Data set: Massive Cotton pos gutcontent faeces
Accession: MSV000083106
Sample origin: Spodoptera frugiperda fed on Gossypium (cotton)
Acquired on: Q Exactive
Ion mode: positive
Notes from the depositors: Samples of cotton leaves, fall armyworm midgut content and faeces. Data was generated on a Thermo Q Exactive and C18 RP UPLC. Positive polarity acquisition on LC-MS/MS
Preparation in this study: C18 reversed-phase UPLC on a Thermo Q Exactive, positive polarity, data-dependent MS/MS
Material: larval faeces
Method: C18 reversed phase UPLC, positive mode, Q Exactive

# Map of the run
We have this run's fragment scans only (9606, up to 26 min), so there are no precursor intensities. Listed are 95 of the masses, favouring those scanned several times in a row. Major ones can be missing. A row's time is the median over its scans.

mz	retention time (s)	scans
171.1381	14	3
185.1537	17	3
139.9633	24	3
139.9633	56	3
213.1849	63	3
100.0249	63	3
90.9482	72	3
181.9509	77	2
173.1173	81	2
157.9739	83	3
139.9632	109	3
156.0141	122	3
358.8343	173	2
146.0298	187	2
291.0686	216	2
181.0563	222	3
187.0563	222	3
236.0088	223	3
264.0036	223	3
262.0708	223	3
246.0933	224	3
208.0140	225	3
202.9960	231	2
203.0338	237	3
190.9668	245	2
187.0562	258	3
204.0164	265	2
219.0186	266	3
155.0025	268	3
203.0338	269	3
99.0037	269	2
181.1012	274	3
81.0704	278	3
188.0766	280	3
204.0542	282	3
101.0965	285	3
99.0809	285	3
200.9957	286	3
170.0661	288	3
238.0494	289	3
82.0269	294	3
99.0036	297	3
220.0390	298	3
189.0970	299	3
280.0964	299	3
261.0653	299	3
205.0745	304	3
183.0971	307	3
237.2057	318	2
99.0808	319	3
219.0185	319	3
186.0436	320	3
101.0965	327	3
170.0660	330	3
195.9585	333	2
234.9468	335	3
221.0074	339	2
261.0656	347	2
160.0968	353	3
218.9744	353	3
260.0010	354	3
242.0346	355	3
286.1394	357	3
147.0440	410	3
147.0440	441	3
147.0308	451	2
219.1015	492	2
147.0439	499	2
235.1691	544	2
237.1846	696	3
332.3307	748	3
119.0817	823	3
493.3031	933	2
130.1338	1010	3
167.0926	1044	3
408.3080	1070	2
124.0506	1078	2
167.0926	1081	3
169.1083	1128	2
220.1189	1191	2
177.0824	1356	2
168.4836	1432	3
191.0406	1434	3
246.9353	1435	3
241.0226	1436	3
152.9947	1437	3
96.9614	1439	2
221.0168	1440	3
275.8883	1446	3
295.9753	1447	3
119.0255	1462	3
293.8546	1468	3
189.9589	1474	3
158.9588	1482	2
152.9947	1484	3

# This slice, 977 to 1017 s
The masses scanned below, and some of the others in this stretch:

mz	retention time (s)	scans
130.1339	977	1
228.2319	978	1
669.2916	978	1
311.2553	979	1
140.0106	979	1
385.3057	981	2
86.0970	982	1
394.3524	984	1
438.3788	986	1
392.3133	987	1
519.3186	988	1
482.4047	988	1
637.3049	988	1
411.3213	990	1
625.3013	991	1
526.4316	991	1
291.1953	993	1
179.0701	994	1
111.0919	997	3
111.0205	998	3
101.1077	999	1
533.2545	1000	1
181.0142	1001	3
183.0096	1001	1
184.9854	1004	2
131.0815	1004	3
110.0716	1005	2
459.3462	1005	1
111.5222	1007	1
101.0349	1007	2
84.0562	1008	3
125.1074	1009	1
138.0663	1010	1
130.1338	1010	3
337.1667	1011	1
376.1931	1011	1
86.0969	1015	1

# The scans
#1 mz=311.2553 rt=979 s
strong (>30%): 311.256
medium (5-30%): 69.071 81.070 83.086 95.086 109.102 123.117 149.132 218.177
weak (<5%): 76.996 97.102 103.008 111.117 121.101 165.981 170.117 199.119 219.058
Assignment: Low-mass fragments fit 111.117 C8H15+, 109.102 C8H13+, 97.102 C7H13+, 95.086 C7H11+, 83.086 C6H11+, 81.070 C6H9+, 69.071 C5H9+.

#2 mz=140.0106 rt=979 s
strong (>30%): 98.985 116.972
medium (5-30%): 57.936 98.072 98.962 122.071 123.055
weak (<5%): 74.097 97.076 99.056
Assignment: No annotation.

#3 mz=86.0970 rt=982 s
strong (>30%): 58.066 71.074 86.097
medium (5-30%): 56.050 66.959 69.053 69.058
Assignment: Likely formula C5H11N ([M+H]+, ion C5H12N+).
Annotated peaks: 86.097 precursor | 58.066 C3H8N+ (C2H4 lost) | 56.050 C3H6N+ (C2H6 lost)

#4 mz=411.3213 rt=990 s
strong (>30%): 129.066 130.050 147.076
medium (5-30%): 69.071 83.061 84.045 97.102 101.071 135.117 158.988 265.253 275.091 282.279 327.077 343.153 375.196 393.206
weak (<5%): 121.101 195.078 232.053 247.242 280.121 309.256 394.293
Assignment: Likely formula C23H42N2O4 ([M+H]+, ion C23H43N2O4+). Likely class: Carboxylic acids and derivatives.
Annotated peaks: 282.279 C18H36NO+ | 265.253 C18H33O+ | 147.076 C5H11N2O3+ | 135.117 C10H15+ | 130.050 C5H8NO3+ | 129.066 C5H9N2O2+ | 101.071 C4H9N2O+ | 97.102 C7H13+ | 84.045 C4H6NO+ | 83.061 C4H7N2+ | 69.071 C5H9+

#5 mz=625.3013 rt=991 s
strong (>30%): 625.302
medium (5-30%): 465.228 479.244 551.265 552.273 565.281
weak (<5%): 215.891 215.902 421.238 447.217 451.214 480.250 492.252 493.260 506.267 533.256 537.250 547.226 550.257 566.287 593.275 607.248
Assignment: Likely formula C36H40N4O6 ([M+H]+, ion C36H41N4O6+). Likely class: Tetrapyrroles and derivatives.
Chance of each structure for C36H40N4O6 [M+H]+: COC(=O)CCC1=C(C)c2cc3[nH]c(cc3C)cc3[nH]c(cc4nc(cc1n2)C(CCC(=O)OC)=C4C)c(CCC(=O)OC)c3C: 0.10 | COC(=O)CCC1=C(C)c2cc3[nH]c(cc4[nH]c(cc5nc(cc1n2)C(CCC(=O)OC)=C5C)c(=C(C)O)c4C)c(=C(C)O)c3C: 0.03 | something else: 0.87
Annotated peaks: 625.302 precursor | 593.275 C35H37N4O5+ (CH4O lost) | 565.281 C34H37N4O4+ (C2H4O2 lost) | 552.273 C33H36N4O4+• | 551.265 C33H35N4O4+ (C3H6O2 lost) | 547.226 C34H31N2O5+ | 537.250 C32H33N4O4+ (C4H8O2 lost) | 533.256 C33H33N4O3+ (C3H8O3 lost) | 492.252 C28H34N3O5+ | 480.250 C27H34N3O5+

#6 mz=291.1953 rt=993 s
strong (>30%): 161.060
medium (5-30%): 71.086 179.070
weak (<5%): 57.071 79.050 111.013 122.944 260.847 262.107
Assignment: C18H26O3, seen as [M+H]+; assigned to Octinoxate, CCCCC(CC)COC(=O)C=Cc1ccc(OC)cc1. Likely class: Cinnamic acids and derivatives.
Chance of each structure for C18H26O3 [M+H]+: Octinoxate, CCCCC(CC)COC(=O)C=Cc1ccc(OC)cc1: 0.96 | something else: 0.04
Annotated peaks: 179.070 C10H11O3+ from *OC(=O)C=Cc1ccc(OC)cc1 | 161.060 C10H9O2+ from *C(=O)C=Cc1ccc(OC)cc1 | 71.086 C5H11+

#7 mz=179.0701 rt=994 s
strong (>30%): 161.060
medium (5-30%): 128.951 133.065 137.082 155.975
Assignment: Ion formula C10H11O3+; adduct and structure open. May be an in-source fragment.
Annotated peaks: 161.060 C10H9O2+ (H2O lost) | 133.065 C9H9O+ (CH2O2 lost)

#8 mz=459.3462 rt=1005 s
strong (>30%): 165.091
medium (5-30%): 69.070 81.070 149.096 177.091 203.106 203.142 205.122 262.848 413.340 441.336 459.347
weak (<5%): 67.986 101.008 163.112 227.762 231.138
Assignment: Likely formula C29H46O4 ([M+H]+, ion C29H47O4+). Likely class: Prenol lipids.
Chance of each structure for C29H46O4 [M+H]+: CC(=CCCC(C)CCCC(C)CCCC1(C)CCc2c(C)c(O)c(C)c(C)c2O1)C(=O)O (in silico): 0.14 | Cc1c(C)c2c(c(C=O)c1O)CCC(C)(C(=O)CCC(C)CCCC(C)CCCC(C)C)O2: 0.10 | something else: 0.76
Annotated peaks: 459.347 precursor | 231.138 C15H19O2+ | 205.122 C13H17O2+ | 177.091 C11H13O2+ | 165.091 C10H13O2+ | 163.112 C11H15O+ | 149.096 C10H13O+ | 81.070 C6H9+ | 69.070 C5H9+

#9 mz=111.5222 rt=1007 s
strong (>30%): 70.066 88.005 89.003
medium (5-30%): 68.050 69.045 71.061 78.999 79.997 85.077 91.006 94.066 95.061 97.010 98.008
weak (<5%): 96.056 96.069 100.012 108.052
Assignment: No confident match or formula.

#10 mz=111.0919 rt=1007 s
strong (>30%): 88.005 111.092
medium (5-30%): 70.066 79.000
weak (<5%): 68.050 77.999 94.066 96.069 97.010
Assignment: Ion formula C6H11N2+; adduct and structure open.

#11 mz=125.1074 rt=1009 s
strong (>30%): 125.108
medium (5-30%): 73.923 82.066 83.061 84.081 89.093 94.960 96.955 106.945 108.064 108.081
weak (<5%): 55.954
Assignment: Ion formula C7H13N2+; adduct and structure open.

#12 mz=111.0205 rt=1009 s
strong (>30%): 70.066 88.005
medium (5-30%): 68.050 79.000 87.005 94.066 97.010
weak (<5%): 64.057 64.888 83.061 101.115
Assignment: No annotation.

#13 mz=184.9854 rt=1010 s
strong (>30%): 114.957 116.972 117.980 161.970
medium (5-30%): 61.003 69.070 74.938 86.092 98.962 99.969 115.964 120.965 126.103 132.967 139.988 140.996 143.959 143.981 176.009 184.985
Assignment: Reads as inorganic or metal-containing ion.

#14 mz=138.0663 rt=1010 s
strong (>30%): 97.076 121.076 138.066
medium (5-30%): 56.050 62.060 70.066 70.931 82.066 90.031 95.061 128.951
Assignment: Ion formula C6H8N3O+; adduct and structure open. This scan alone may not settle the call.

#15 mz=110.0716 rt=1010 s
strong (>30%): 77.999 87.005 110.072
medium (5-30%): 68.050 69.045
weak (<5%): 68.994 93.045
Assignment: Ion formula probably C5H8N3+. This scan alone may not settle the call. Some main peaks are unassigned, so the spectrum may be mixed.

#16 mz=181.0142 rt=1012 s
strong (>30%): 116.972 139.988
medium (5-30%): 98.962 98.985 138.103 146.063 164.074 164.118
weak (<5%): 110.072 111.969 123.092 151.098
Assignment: Reads as inorganic or metal-containing ion. This scan alone may not settle the call.

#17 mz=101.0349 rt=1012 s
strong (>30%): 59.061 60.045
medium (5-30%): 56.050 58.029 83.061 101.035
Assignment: Ion formula C3H5N2O2+; adduct and structure open. This scan alone may not settle the call. Some main peaks are unassigned, so the spectrum may be mixed.

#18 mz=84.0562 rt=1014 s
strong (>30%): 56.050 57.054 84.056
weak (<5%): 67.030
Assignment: Likely formula C3H5N3 ([M+H]+, ion C3H6N3+).

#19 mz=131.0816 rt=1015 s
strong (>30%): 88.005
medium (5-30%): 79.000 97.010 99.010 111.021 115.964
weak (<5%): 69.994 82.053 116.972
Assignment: Ion formula probably C5H11N2O2+. Another ion of the same compound would help confirm this. Some main peaks are unassigned, so the spectrum may be mixed.

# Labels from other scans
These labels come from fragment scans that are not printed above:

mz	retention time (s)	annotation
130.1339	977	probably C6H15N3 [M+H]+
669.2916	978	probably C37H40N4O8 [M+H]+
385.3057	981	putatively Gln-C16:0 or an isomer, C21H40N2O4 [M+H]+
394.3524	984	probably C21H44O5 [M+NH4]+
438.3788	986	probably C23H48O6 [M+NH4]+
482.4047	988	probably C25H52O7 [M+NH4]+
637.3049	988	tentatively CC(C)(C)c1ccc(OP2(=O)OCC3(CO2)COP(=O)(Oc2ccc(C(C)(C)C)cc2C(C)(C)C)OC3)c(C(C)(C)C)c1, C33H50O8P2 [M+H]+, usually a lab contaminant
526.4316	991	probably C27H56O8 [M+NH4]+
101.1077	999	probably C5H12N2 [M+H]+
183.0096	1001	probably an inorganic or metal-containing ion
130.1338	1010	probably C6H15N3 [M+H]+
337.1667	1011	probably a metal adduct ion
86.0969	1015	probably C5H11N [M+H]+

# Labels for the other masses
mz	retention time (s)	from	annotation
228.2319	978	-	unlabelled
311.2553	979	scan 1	unlabelled
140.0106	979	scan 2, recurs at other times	unlabelled (perhaps background, or a peak's tail)
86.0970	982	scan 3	probably C5H11N [M+H]+
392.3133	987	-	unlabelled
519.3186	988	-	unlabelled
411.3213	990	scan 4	probably C23H42N2O4 [M+H]+
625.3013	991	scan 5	probably C36H40N4O6 [M+H]+
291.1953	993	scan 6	Octinoxate, C18H26O3 [M+H]+, usually a lab contaminant
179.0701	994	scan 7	C10H11O3+
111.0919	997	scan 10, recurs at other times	probably C6H11N2+ (perhaps background, or a peak's tail)
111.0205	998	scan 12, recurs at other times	unlabelled (perhaps background, or a peak's tail)
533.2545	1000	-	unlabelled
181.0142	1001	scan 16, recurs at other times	probably an inorganic or metal-containing ion (perhaps background, or a peak's tail)
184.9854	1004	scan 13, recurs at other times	probably an inorganic or metal-containing ion (perhaps background, or a peak's tail)
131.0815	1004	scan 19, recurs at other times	tentatively C5H11N2O2+ (the spectrum may be mixed) (perhaps background, or a peak's tail)
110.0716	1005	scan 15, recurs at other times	tentatively C5H8N3+ (the spectrum may be mixed) (perhaps background, or a peak's tail)
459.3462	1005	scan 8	probably C29H46O4 [M+H]+
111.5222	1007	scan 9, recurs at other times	unlabelled (perhaps background, or a peak's tail)
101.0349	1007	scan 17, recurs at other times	probably C3H5N2O2+ (the spectrum may be mixed) (perhaps background, or a peak's tail)
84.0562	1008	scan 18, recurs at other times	probably C3H5N3 [M+H]+ (perhaps background, or a peak's tail)
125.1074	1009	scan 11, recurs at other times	probably C7H13N2+ (perhaps background, or a peak's tail)
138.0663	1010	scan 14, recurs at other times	probably C6H8N3O+ (perhaps background, or a peak's tail)
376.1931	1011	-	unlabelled